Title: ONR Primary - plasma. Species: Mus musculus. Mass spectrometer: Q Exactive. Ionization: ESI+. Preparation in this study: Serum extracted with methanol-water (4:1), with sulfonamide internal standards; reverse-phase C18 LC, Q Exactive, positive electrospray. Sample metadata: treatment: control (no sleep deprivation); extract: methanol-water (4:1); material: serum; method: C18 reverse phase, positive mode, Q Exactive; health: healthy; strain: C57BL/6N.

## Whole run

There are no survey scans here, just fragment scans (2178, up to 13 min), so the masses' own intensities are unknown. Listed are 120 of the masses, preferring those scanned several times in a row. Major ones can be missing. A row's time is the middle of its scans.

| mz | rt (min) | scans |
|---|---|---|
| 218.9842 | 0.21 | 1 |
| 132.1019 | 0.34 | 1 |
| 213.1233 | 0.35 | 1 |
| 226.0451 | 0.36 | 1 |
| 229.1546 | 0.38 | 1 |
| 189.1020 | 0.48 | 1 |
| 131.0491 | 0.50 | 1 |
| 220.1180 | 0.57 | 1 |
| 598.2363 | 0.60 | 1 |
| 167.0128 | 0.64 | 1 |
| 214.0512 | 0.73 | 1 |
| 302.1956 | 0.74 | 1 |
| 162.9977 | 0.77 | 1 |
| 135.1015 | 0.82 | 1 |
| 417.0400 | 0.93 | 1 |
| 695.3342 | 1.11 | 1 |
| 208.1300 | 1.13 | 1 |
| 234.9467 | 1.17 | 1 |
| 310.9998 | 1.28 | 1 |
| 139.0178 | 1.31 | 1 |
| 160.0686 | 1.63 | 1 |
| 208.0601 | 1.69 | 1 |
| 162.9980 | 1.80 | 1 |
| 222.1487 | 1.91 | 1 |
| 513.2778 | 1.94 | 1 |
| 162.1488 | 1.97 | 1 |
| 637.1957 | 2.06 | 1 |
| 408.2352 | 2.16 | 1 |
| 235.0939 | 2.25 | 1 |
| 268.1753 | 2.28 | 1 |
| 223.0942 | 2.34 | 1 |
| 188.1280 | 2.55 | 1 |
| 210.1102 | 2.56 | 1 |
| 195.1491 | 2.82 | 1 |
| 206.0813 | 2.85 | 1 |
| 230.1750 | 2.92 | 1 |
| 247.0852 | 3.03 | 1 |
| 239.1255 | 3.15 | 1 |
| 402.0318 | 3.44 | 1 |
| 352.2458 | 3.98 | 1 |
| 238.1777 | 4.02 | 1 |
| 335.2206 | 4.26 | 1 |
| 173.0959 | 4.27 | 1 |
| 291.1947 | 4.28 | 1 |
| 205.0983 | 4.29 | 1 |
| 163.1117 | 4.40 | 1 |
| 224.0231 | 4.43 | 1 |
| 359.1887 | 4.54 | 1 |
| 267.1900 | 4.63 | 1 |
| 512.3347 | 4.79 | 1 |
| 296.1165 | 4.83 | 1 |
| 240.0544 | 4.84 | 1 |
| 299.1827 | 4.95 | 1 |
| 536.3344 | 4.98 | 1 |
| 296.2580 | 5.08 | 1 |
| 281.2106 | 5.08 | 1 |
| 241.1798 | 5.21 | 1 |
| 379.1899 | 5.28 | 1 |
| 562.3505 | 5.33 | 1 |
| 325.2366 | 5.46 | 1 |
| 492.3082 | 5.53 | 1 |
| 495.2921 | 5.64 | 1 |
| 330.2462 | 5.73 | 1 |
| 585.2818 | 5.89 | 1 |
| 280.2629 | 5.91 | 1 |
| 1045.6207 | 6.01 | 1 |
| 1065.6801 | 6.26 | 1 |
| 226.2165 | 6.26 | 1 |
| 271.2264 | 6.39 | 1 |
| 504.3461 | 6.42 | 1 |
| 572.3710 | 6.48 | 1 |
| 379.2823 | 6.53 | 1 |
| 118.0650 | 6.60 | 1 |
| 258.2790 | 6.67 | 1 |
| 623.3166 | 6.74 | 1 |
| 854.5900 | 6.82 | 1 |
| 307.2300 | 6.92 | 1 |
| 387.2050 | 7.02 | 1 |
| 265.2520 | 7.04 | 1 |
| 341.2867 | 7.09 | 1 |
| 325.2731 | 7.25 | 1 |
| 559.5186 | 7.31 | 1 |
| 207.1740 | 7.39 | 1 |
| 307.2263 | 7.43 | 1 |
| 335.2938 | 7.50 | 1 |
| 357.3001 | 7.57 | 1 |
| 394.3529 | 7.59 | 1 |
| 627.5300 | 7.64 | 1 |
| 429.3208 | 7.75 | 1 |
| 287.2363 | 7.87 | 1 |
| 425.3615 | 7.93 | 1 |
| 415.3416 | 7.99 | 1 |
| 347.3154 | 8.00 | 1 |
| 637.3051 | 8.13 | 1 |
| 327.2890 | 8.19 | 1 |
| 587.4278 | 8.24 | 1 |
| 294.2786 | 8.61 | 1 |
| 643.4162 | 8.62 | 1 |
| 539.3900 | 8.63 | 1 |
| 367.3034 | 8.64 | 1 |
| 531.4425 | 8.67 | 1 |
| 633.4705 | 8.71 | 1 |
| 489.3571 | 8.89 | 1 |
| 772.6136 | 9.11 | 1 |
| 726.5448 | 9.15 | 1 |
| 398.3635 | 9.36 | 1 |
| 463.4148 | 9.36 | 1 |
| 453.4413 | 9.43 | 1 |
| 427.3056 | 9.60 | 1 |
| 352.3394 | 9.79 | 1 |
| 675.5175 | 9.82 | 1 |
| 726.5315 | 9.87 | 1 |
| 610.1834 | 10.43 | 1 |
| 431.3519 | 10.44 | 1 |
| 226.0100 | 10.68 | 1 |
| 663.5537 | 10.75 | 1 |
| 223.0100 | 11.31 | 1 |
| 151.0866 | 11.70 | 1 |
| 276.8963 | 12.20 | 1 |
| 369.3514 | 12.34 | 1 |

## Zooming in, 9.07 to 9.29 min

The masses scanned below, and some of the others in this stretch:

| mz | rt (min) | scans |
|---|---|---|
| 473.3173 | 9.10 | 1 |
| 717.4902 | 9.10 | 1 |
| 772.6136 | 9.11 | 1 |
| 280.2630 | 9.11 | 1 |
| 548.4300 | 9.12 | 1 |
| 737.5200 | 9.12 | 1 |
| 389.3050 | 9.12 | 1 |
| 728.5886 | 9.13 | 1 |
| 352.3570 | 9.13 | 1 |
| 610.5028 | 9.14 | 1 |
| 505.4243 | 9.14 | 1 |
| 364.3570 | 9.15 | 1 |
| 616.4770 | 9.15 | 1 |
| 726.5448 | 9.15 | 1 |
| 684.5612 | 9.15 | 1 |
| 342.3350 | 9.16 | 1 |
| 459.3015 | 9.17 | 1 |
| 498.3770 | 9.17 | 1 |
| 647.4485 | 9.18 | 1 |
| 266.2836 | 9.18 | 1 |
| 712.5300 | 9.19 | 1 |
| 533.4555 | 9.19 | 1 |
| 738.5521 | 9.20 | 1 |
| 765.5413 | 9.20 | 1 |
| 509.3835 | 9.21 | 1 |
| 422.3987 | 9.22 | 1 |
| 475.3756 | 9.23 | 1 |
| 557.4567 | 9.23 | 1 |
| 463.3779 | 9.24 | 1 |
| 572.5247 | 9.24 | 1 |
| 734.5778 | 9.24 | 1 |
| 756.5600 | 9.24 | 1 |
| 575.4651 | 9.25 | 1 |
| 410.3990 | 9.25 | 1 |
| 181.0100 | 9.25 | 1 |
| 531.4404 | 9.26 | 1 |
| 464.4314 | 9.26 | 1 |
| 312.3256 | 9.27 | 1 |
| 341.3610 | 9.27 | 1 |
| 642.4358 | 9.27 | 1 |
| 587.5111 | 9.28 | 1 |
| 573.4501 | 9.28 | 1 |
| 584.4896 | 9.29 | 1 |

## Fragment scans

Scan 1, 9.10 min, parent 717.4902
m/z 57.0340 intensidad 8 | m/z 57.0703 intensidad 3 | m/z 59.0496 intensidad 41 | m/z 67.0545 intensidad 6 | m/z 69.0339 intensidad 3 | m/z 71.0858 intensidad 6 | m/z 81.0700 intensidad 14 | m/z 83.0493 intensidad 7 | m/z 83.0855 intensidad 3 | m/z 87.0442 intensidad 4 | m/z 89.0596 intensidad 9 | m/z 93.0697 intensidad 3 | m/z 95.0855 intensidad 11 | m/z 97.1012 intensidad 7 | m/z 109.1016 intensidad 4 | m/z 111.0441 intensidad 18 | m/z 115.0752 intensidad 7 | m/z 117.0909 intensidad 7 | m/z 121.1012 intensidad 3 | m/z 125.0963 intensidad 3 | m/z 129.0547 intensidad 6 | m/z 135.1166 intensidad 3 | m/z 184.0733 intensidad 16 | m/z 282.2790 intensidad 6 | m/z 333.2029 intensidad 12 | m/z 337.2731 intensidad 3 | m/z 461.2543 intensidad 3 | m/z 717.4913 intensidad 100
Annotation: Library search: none. No formula scored well. Small ions: 135.1166 C10H15+, 129.0547 C6H9O3+, 125.0963 C8H13O+, 121.1012 C9H13+, 117.0909 C6H13O2+, 111.0441 C6H7O2+, 109.1016 C8H13+, 97.1012 C7H13+, 95.0855 C7H11+, 93.0697 C7H9+, 89.0596 C4H9O2+, 87.0442 C4H7O2+, 83.0855 C6H11+, 83.0493 C5H7O+, 81.0700 C6H9+, 71.0858 C5H11+, 69.0339 C4H5O+, 67.0545 C5H7+, 59.0496 C3H7O+, 57.0703 C4H9+, 57.0340 C3H5O+. Often a marker: 89.0596 (polyethylene glycol unit); isomers are possible.

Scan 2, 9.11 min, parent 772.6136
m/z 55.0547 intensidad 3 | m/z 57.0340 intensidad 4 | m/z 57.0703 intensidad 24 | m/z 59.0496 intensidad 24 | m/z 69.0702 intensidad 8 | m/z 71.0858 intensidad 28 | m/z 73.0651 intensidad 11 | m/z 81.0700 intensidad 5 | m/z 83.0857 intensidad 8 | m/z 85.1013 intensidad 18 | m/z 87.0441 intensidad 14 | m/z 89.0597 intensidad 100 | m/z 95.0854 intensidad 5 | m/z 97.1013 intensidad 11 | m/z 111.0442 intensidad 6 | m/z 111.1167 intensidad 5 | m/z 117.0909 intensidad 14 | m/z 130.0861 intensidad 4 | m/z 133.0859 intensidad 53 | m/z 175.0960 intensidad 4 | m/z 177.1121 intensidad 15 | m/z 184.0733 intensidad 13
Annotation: Tentatively CCCCCCCCCCCCCCCCCCOCCOCCOCCOCCOCCOCCOCCOCCOCCOCCOCCO or a related isomer (C40H82O12, [M+NH4]+).
Annotated peaks: 57.0703: C4H9+; 59.0496: C3H7O+; 69.0702: C5H9+; 71.0858: C5H11+; 73.0651: C4H9O+; 81.0700: C6H9+; 83.0857: C6H11+; 85.1013: C6H13+; 87.0441: C4H7O2+; 89.0597: C4H9O2+; 95.0854: C7H11+; 97.1013: C7H13+; 111.0442: C6H7O2+; 111.1167: C8H15+; 117.0909: C6H13O2+; 133.0859: C6H13O3+; 177.1121: C8H17O4+

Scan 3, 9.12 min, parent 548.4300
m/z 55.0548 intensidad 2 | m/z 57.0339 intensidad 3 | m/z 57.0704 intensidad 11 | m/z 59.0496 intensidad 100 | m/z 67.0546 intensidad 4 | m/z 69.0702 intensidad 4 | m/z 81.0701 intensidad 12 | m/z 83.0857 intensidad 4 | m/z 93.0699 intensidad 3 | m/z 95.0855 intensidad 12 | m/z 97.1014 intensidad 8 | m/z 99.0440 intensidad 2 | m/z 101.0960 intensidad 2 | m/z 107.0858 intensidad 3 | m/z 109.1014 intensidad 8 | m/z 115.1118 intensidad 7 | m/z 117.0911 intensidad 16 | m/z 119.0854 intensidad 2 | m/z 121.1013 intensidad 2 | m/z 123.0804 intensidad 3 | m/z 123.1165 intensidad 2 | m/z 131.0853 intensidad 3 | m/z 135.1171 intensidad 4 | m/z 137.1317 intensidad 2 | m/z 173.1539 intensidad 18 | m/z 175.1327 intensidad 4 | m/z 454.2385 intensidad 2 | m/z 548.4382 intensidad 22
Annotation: Tentative composition C33H58NO5+.
Annotated peaks: 57.0704: C4H9+; 59.0496: C3H7O+; 67.0546: C5H7+; 81.0701: C6H9+; 83.0857: C6H11+; 95.0855: C7H11+; 97.1014: C7H13+; 109.1014: C8H13+; 115.1118: C7H15O+; 117.0911: C6H13O2+; 173.1539: C10H21O2+

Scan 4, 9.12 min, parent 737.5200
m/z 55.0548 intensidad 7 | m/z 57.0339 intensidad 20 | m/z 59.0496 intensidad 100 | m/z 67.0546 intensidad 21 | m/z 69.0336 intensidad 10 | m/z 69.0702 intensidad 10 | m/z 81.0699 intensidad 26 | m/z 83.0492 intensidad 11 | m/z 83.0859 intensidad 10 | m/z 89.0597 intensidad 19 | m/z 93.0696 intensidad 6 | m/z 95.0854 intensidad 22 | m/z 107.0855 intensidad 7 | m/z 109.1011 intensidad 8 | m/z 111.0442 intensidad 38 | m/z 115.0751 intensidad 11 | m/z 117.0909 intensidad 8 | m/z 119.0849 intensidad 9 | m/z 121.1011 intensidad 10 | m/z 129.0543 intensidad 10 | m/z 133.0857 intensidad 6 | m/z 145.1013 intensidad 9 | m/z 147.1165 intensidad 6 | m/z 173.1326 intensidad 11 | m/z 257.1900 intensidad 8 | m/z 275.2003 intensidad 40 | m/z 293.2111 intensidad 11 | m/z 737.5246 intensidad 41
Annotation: Tentative composition C42H73O10+.
Annotated peaks: 55.0548: C4H7+; 57.0339: C3H5O+; 59.0496: C3H7O+; 67.0546: C5H7+; 69.0336: C4H5O+; 69.0702: C5H9+; 81.0699: C6H9+; 83.0492: C5H7O+; 83.0859: C6H11+; 93.0696: C7H9+; 95.0854: C7H11+; 107.0855: C8H11+; 109.1011: C8H13+; 111.0442: C6H7O2+; 115.0751: C6H11O2+; 117.0909: C6H13O2+; 119.0849: C9H11+; 121.1011: C9H13+; 129.0543: C6H9O3+; 145.1013: C11H13+; 147.1165: C11H15+; 173.1326: C13H17+; 257.1900: C18H25O+; 275.2003: C18H27O2+; 293.2111: C18H29O3+; 737.5246: precursor

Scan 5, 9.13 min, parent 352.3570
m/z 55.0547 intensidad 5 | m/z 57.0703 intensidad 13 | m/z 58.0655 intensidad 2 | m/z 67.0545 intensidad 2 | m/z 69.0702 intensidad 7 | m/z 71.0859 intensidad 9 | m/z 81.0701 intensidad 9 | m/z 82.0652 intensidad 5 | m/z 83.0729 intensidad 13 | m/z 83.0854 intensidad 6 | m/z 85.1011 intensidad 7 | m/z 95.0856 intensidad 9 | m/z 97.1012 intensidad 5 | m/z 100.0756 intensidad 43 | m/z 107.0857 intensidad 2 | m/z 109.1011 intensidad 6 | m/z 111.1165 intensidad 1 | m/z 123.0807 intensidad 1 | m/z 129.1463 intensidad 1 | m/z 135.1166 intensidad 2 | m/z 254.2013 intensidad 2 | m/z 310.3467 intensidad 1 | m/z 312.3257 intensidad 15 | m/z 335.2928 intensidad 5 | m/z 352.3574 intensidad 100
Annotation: Ion formula C23H46NO+; adduct and structure open.
Annotated peaks: 55.0547: C4H7+; 57.0703: C4H9+; 67.0545: C5H7+; 69.0702: C5H9+; 71.0859: C5H11+; 81.0701: C6H9+; 82.0652: C5H8N+; 83.0854: C6H11+; 85.1011: C6H13+; 95.0856: C7H11+; 97.1012: C7H13+; 100.0756: C5H10NO+; 107.0857: C8H11+; 109.1011: C8H13+; 135.1166: C10H15+; 312.3257: C20H42NO+; 352.3574: precursor

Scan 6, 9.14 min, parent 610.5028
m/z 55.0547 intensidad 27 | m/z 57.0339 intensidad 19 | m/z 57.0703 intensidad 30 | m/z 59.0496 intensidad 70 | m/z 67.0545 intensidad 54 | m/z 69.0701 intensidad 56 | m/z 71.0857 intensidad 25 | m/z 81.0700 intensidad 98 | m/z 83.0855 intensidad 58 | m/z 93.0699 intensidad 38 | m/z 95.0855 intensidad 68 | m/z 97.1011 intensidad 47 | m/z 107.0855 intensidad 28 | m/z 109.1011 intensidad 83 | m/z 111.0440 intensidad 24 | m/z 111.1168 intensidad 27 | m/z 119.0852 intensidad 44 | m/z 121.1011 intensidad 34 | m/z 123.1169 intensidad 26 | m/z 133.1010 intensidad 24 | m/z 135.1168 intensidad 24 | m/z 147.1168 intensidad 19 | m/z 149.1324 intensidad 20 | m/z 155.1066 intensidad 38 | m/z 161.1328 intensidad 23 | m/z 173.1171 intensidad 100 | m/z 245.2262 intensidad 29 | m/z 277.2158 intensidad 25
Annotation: Tentative composition C36H68NO6+.
Annotated peaks: 55.0547: C4H7+; 57.0339: C3H5O+; 57.0703: C4H9+; 59.0496: C3H7O+; 67.0545: C5H7+; 69.0701: C5H9+; 71.0857: C5H11+; 81.0700: C6H9+; 83.0855: C6H11+; 93.0699: C7H9+; 95.0855: C7H11+; 97.1011: C7H13+; 107.0855: C8H11+; 109.1011: C8H13+; 111.0440: C6H7O2+; 111.1168: C8H15+; 119.0852: C9H11+; 121.1011: C9H13+; 123.1169: C9H15+; 133.1010: C10H13+; 135.1168: C10H15+; 147.1168: C11H15+; 149.1324: C11H17+; 155.1066: C9H15O2+; 161.1328: C12H17+; 173.1171: C9H17O3+; 245.2262: C18H29+; 277.2158: C18H29O2+

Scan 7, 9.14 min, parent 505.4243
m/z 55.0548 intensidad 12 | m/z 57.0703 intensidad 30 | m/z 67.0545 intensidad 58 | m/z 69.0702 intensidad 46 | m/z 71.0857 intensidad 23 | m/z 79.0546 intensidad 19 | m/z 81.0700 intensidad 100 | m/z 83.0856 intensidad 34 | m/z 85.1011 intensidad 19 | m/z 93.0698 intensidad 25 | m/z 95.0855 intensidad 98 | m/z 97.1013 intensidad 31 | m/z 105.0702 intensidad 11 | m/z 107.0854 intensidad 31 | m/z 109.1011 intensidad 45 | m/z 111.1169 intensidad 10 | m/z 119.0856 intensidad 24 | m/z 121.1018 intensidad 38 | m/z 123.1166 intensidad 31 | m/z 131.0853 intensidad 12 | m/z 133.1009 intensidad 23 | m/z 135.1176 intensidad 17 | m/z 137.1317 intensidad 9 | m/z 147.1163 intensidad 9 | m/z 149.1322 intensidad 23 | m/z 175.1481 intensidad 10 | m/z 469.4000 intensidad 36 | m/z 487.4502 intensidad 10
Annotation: Ion formula C32H57O4+; adduct and structure open.
Annotated peaks: 55.0548: C4H7+; 57.0703: C4H9+; 67.0545: C5H7+; 69.0702: C5H9+; 71.0857: C5H11+; 79.0546: C6H7+; 81.0700: C6H9+; 83.0856: C6H11+; 85.1011: C6H13+; 93.0698: C7H9+; 95.0855: C7H11+; 97.1013: C7H13+; 105.0702: C8H9+; 107.0854: C8H11+; 109.1011: C8H13+; 111.1169: C8H15+; 119.0856: C9H11+; 121.1018: C9H13+; 123.1166: C9H15+; 131.0853: C10H11+; 133.1009: C10H13+; 135.1176: C10H15+; 137.1317: C10H17+; 147.1163: C11H15+; 149.1322: C11H17+; 175.1481: C13H19+

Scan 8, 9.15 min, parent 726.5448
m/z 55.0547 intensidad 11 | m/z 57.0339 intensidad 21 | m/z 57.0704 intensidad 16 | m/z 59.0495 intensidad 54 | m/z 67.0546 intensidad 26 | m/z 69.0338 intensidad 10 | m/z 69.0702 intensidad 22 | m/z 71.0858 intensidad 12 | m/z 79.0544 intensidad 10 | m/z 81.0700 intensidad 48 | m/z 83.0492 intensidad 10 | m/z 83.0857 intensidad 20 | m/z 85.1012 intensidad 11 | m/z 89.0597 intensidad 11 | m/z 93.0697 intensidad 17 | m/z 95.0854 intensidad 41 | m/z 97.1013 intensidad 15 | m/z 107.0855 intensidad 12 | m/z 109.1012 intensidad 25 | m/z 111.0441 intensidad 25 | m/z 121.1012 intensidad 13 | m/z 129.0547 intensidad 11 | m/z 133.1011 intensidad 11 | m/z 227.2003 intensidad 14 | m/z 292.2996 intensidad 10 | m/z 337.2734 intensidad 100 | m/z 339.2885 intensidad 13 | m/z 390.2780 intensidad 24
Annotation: Ion formula C41H77NO7P+; adduct and structure open. Class: Glycerophospholipids.
Annotated peaks: 55.0547: C4H7+; 57.0339: C3H5O+; 57.0704: C4H9+; 59.0495: C3H7O+; 67.0546: C5H7+; 69.0338: C4H5O+; 69.0702: C5H9+; 71.0858: C5H11+; 79.0544: C6H7+; 81.0700: C6H9+; 83.0492: C5H7O+; 83.0857: C6H11+; 85.1012: C6H13+; 93.0697: C7H9+; 95.0854: C7H11+; 97.1013: C7H13+; 107.0855: C8H11+; 109.1012: C8H13+; 111.0441: C6H7O2+; 121.1012: C9H13+; 129.0547: C6H9O3+; 133.1011: C10H13+; 227.2003: C14H27O2+; 292.2996: C20H38N+; 337.2734: C21H37O3+; 339.2885: C21H39O3+

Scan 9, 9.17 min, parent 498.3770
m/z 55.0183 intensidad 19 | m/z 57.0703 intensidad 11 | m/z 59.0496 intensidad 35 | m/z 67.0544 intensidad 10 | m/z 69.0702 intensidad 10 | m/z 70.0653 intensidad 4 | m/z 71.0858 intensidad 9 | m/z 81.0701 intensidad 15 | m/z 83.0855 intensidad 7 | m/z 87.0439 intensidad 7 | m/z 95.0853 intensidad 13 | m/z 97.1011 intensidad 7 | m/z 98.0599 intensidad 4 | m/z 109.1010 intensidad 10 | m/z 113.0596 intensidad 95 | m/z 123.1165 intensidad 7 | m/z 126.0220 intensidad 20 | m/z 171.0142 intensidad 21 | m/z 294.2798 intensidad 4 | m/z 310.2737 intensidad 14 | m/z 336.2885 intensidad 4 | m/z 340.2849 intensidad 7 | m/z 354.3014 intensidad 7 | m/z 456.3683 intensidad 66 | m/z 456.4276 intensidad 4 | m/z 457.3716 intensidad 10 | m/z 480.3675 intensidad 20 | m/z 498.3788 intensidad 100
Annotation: Tentative composition C28H52NO6+.
Annotated peaks: 55.0183: C3H3O+; 57.0703: C4H9+; 59.0496: C3H7O+; 67.0544: C5H7+; 69.0702: C5H9+; 71.0858: C5H11+; 81.0701: C6H9+; 83.0855: C6H11+; 87.0439: C4H7O2+; 95.0853: C7H11+; 97.1011: C7H13+; 98.0599: C5H8NO+; 109.1010: C8H13+; 113.0596: C6H9O2+; 123.1165: C9H15+; 310.2737: C19H36NO2+; 336.2885: C21H38NO2+; 340.2849: C20H38NO3+; 354.3014: C21H40NO3+; 456.3683: C26H50NO5+; 480.3675: C28H50NO5+; 498.3788: precursor

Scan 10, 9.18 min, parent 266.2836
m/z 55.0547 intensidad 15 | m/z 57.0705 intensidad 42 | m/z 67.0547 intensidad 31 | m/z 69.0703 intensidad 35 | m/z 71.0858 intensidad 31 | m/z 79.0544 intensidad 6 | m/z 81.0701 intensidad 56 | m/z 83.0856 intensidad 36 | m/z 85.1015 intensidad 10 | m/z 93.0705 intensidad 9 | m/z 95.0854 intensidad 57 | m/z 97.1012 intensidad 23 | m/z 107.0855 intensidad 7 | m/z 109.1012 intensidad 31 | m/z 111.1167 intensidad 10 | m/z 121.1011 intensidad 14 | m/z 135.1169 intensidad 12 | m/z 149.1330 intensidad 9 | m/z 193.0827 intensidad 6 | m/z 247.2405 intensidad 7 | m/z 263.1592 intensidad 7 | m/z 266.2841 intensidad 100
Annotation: Ion formula C18H36N+; adduct and structure open.
Annotated peaks: 55.0547: C4H7+; 57.0705: C4H9+; 67.0547: C5H7+; 69.0703: C5H9+; 71.0858: C5H11+; 79.0544: C6H7+; 81.0701: C6H9+; 83.0856: C6H11+; 85.1015: C6H13+; 93.0705: C7H9+; 95.0854: C7H11+; 97.1012: C7H13+; 107.0855: C8H11+; 109.1012: C8H13+; 111.1167: C8H15+; 121.1011: C9H13+; 135.1169: C10H15+; 266.2841: precursor

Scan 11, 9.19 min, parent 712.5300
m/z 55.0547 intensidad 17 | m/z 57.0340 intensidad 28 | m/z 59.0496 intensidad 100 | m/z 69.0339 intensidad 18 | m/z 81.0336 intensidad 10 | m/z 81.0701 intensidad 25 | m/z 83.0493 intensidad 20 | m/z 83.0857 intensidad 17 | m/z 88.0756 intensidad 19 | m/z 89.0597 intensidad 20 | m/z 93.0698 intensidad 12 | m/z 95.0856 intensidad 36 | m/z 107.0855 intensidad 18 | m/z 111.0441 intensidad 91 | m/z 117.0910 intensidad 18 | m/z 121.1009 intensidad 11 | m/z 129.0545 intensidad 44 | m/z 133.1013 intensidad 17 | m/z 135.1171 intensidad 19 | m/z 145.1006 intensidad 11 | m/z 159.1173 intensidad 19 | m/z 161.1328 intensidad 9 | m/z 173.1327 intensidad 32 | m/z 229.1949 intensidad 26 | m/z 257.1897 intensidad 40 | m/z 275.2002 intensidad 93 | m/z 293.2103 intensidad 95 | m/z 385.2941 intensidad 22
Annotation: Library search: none. Candidate ion formulas, none certain: C47H70NO4+, score 0.38; C40H75NO7P+, score 0.15. Small ions: 173.1327 C13H17+, 161.1328 C12H17+, 159.1173 C12H15+, 145.1006 C11H13+, 135.1171 C10H15+, 133.1013 C10H13+, 129.0545 C6H9O3+, 121.1009 C9H13+, 117.0910 C6H13O2+, 111.0441 C6H7O2+, 107.0855 C8H11+, 95.0856 C7H11+, 93.0698 C7H9+, 89.0597 C4H9O2+, 88.0756 C4H10NO+, 83.0857 C6H11+, 83.0493 C5H7O+, 81.0701 C6H9+, 81.0336 C5H5O+, 69.0339 C4H5O+, 59.0496 C3H7O+, 57.0340 C3H5O+, 55.0547 C4H7+. Often a marker: 89.0597 (polyethylene glycol unit); isomers are possible.

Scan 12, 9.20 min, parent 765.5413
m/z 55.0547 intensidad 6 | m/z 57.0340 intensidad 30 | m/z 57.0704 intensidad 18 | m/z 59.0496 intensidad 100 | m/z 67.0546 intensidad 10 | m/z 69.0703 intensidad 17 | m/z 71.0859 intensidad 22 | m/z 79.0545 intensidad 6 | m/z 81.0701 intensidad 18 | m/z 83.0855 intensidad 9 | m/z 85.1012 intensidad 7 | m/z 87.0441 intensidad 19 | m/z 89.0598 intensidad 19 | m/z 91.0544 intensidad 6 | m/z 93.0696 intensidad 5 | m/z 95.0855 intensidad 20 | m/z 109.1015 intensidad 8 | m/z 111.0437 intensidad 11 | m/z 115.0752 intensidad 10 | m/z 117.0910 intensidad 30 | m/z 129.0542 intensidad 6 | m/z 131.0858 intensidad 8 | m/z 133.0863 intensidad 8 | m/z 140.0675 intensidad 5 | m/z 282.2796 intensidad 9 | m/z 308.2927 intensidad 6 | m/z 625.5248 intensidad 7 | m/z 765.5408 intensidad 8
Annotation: Tentative composition C42H79NaO8P+. Another ion of the same compound would help confirm this.
Annotated peaks: 55.0547: C4H7+; 57.0340: C3H5O+; 57.0704: C4H9+; 59.0496: C3H7O+; 67.0546: C5H7+; 69.0703: C5H9+; 71.0859: C5H11+; 79.0545: C6H7+; 81.0701: C6H9+; 83.0855: C6H11+; 85.1012: C6H13+; 87.0441: C4H7O2+; 91.0544: C7H7+; 93.0696: C7H9+; 95.0855: C7H11+; 109.1015: C8H13+; 111.0437: C6H7O2+; 115.0752: C6H11O2+; 117.0910: C6H13O2+; 129.0542: C6H9O3+; 131.0858: C10H11+; 765.5408: precursor

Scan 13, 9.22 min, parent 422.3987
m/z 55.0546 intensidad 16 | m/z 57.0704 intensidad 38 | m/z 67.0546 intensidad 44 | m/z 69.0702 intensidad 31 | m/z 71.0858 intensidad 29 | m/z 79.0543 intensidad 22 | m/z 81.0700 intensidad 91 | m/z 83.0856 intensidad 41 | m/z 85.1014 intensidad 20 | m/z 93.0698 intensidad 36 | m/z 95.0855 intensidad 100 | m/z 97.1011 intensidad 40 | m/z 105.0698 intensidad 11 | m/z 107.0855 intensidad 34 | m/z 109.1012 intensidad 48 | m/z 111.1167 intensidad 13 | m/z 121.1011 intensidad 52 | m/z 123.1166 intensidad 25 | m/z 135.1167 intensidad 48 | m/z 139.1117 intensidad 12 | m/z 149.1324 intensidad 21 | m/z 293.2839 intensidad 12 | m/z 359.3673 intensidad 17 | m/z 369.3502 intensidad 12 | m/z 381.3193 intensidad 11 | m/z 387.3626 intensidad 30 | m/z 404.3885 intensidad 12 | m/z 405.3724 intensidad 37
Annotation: Tentative composition C27H52NO2+.
Annotated peaks: 55.0546: C4H7+; 57.0704: C4H9+; 67.0546: C5H7+; 69.0702: C5H9+; 71.0858: C5H11+; 79.0543: C6H7+; 81.0700: C6H9+; 83.0856: C6H11+; 85.1014: C6H13+; 93.0698: C7H9+; 95.0855: C7H11+; 97.1011: C7H13+; 105.0698: C8H9+; 107.0855: C8H11+; 109.1012: C8H13+; 111.1167: C8H15+; 121.1011: C9H13+; 123.1166: C9H15+; 135.1167: C10H15+; 139.1117: C9H15O+; 149.1324: C11H17+; 293.2839: C20H37O+; 359.3673: C26H47+; 369.3502: C27H45+; 387.3626: C27H47O+; 404.3885: C27H50NO+; 405.3724: C27H49O2+

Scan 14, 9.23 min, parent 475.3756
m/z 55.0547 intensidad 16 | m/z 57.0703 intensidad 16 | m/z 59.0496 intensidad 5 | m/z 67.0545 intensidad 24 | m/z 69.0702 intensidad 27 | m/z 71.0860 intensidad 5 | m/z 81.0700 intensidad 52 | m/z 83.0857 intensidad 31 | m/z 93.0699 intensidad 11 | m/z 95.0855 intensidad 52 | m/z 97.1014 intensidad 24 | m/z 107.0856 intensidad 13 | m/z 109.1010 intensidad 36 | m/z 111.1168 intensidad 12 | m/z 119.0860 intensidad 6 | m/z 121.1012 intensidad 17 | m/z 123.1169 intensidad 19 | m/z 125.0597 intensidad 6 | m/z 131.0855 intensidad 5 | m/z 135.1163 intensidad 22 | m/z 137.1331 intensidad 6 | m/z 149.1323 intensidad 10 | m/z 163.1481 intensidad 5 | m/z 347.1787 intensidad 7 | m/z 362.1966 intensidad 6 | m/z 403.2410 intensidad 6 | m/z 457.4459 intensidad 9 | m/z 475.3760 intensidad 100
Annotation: Ion formula C30H51O4+; adduct and structure open.
Annotated peaks: 55.0547: C4H7+; 57.0703: C4H9+; 59.0496: C3H7O+; 67.0545: C5H7+; 69.0702: C5H9+; 71.0860: C5H11+; 81.0700: C6H9+; 83.0857: C6H11+; 93.0699: C7H9+; 95.0855: C7H11+; 97.1014: C7H13+; 107.0856: C8H11+; 109.1010: C8H13+; 111.1168: C8H15+; 119.0860: C9H11+; 121.1012: C9H13+; 123.1169: C9H15+; 125.0597: C7H9O2+; 131.0855: C10H11+; 135.1163: C10H15+; 137.1331: C10H17+; 149.1323: C11H17+; 163.1481: C12H19+; 475.3760: precursor

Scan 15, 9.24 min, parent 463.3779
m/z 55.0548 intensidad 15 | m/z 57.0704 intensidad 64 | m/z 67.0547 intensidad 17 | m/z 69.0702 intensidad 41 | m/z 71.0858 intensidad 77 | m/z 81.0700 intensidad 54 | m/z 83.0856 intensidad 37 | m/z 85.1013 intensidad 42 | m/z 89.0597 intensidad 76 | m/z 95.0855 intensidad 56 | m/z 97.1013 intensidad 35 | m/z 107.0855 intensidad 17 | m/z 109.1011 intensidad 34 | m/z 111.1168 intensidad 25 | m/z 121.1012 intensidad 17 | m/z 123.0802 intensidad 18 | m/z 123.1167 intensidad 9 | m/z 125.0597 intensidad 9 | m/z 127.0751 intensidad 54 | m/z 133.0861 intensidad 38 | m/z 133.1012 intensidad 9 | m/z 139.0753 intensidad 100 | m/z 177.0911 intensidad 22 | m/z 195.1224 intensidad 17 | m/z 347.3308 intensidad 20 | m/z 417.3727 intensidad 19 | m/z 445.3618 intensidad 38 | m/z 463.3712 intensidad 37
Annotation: Tentatively the lipid MG 26:4 (C29H50O4, [M+H]+).
Annotated peaks: 55.0548: C4H7+; 57.0704: C4H9+; 67.0547: C5H7+; 69.0702: C5H9+; 71.0858: C5H11+; 81.0700: C6H9+; 83.0856: C6H11+; 85.1013: C6H13+; 95.0855: C7H11+; 97.1013: C7H13+; 107.0855: C8H11+; 109.1011: C8H13+; 111.1168: C8H15+; 121.1012: C9H13+; 123.0802: C8H11O+; 123.1167: C9H15+; 125.0597: C7H9O2+; 127.0751: C7H11O2+; 133.1012: C10H13+; 139.0753: C8H11O2+; 177.0911: C11H13O2+; 347.3308: C24H43O+; 417.3727: C28H49O2+

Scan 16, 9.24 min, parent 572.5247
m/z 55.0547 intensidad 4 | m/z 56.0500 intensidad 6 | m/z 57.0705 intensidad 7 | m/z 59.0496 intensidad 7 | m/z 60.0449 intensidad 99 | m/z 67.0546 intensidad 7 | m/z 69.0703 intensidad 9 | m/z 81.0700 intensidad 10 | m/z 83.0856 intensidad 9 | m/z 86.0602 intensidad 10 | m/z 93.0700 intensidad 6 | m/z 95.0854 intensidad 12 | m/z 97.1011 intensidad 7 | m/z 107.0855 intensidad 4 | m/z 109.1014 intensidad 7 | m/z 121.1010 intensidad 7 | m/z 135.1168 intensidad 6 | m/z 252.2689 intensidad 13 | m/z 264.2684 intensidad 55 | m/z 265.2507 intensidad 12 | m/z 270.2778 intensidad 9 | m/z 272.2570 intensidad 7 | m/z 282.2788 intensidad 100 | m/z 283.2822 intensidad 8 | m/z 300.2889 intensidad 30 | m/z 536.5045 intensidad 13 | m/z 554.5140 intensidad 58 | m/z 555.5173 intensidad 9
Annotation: Ion formula C34H70NO5+; adduct and structure open. Class: Sphingolipids.
Annotated peaks: 55.0547: C4H7+; 56.0500: C3H6N+; 57.0705: C4H9+; 59.0496: C3H7O+; 60.0449: C2H6NO+; 67.0546: C5H7+; 69.0703: C5H9+; 81.0700: C6H9+; 83.0856: C6H11+; 86.0602: C4H8NO+; 93.0700: C7H9+; 95.0854: C7H11+; 97.1011: C7H13+; 107.0855: C8H11+; 109.1014: C8H13+; 121.1010: C9H13+; 135.1168: C10H15+; 252.2689: C17H34N+; 264.2684: C18H34N+; 282.2788: C18H36NO+; 300.2889: C18H38NO2+; 536.5045: C34H66NO3+; 554.5140: C34H68NO4+

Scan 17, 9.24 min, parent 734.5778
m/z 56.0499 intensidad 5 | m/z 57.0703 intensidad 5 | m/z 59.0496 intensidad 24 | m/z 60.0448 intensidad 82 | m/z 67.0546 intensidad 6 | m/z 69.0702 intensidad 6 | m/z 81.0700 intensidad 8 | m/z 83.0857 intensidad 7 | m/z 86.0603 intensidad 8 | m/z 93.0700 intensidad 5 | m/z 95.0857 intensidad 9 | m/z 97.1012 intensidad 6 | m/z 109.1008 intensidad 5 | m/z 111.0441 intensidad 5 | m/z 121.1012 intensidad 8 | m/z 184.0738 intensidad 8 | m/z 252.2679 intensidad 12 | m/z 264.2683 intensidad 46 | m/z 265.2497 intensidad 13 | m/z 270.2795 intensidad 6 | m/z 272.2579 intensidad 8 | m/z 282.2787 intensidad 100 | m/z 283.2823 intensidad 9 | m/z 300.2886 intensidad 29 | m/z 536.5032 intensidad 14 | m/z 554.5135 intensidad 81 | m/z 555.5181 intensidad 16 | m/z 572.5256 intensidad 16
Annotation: Ion C40H80NO10+, likely [M+H]+ of C40H79NO10; structure open.
Annotated peaks: 56.0499: C3H6N+; 57.0703: C4H9+; 59.0496: C3H7O+; 60.0448: C2H6NO+; 67.0546: C5H7+; 69.0702: C5H9+; 81.0700: C6H9+; 83.0857: C6H11+; 86.0603: C4H8NO+; 93.0700: C7H9+; 95.0857: C7H11+; 97.1012: C7H13+; 109.1008: C8H13+; 111.0441: C6H7O2+; 121.1012: C9H13+; 252.2679: C17H34N+; 264.2683: C18H34N+; 270.2795: C17H36NO+; 272.2579: C16H34NO2+; 282.2787: C18H36NO+; 300.2886: C18H38NO2+; 536.5032: C34H66NO3+; 554.5135: C34H68NO4+; 572.5256: C34H70NO5+

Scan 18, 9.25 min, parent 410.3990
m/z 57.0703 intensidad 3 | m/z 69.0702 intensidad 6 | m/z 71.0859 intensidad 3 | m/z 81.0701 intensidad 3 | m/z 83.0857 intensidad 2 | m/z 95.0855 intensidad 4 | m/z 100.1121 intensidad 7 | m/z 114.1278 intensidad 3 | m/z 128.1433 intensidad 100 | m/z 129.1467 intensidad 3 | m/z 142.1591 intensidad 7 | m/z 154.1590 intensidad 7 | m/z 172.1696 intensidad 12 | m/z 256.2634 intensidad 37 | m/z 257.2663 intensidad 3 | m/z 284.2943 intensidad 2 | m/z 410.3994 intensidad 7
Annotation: Ion formula C26H52NO2+; adduct and structure open.
Annotated peaks: 69.0702: C5H9+; 95.0855: C7H11+; 100.1121: C6H14N+; 128.1433: C8H18N+; 142.1591: C9H20N+; 154.1590: C10H20N+; 172.1696: C10H22NO+; 256.2634: C16H34NO+; 410.3994: precursor

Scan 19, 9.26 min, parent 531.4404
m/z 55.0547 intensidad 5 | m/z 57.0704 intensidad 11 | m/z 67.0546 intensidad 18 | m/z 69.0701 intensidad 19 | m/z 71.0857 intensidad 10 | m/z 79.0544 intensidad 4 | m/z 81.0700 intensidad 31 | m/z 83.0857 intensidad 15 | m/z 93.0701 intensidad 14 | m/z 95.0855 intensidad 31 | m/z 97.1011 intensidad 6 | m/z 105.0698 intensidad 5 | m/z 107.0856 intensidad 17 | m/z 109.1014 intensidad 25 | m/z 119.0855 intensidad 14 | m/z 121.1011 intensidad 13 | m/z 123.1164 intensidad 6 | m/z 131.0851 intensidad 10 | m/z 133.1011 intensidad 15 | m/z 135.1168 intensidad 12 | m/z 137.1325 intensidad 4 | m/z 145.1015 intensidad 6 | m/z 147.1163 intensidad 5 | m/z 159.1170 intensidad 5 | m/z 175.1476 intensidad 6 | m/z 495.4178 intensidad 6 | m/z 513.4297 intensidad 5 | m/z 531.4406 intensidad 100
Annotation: Tentative composition C34H59O4+.
Annotated peaks: 55.0547: C4H7+; 57.0704: C4H9+; 67.0546: C5H7+; 69.0701: C5H9+; 71.0857: C5H11+; 79.0544: C6H7+; 81.0700: C6H9+; 83.0857: C6H11+; 93.0701: C7H9+; 95.0855: C7H11+; 97.1011: C7H13+; 105.0698: C8H9+; 107.0856: C8H11+; 109.1014: C8H13+; 119.0855: C9H11+; 121.1011: C9H13+; 123.1164: C9H15+; 131.0851: C10H11+; 133.1011: C10H13+; 135.1168: C10H15+; 137.1325: C10H17+; 145.1015: C11H13+; 147.1163: C11H15+; 159.1170: C12H15+; 175.1476: C13H19+; 495.4178: C34H55O2+; 513.4297: C34H57O3+; 531.4406: precursor

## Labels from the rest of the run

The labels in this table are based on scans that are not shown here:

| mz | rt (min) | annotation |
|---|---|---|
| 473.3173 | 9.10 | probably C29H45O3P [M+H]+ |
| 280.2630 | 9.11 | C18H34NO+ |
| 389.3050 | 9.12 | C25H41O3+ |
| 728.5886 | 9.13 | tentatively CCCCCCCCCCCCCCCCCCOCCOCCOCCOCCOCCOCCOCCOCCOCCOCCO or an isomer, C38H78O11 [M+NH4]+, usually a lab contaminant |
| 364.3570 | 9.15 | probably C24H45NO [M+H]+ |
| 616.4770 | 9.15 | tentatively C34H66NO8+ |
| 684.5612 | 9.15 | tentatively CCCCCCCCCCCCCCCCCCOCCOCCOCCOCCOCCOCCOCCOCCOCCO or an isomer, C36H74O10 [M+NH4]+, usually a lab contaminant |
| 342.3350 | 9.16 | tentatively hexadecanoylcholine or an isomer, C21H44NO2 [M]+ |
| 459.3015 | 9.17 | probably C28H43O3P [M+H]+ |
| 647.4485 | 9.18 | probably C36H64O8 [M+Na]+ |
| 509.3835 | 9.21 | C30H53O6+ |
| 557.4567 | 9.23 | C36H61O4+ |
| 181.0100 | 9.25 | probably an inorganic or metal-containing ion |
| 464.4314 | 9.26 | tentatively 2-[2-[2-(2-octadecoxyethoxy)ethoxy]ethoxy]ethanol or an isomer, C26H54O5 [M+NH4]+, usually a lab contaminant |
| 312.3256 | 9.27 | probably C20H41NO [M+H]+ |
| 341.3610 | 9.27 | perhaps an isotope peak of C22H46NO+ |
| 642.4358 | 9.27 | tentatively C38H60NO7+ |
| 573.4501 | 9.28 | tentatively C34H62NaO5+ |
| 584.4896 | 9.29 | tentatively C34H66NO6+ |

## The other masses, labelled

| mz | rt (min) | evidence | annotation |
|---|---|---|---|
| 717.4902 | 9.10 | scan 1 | unassigned |
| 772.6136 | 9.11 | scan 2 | tentatively CCCCCCCCCCCCCCCCCCOCCOCCOCCOCCOCCOCCOCCOCCOCCOCCOCCO or an isomer, C40H82O12 [M+NH4]+, usually a lab contaminant |
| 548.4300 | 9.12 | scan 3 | tentatively C33H58NO5+ |
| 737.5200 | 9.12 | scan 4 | tentatively C42H73O10+ |
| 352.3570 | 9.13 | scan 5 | C23H46NO+ |
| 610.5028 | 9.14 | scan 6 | tentatively C36H68NO6+ |
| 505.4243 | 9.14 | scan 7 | C32H57O4+ |
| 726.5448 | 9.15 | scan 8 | C41H77NO7P+ |
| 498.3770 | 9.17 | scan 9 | tentatively C28H52NO6+ |
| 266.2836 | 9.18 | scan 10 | C18H36N+ |
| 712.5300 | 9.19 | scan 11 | unassigned |
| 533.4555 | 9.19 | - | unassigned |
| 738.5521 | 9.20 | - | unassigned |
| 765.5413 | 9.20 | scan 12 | tentatively C42H79NaO8P+ |
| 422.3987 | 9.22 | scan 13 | tentatively C27H52NO2+ |
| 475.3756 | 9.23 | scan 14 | C30H51O4+ |
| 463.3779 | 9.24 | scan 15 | tentatively MG 26:4, C29H50O4 [M+H]+ |
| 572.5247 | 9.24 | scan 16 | C34H70NO5+ |
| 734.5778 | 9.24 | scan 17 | probably C40H79NO10 [M+H]+ |
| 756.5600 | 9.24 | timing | probably [M+Na]+ of the molecule that gives 734.5778 (C40H79NO10) |
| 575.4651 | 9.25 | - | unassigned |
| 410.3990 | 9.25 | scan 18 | C26H52NO2+ |
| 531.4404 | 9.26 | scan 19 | tentatively C34H59O4+ |
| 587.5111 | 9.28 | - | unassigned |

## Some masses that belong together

- At 9.24 min, 2 masses probably come from one molecule, C40H79NO10: 734.5778 [M+H]+ and 756.5600 [M+Na]+.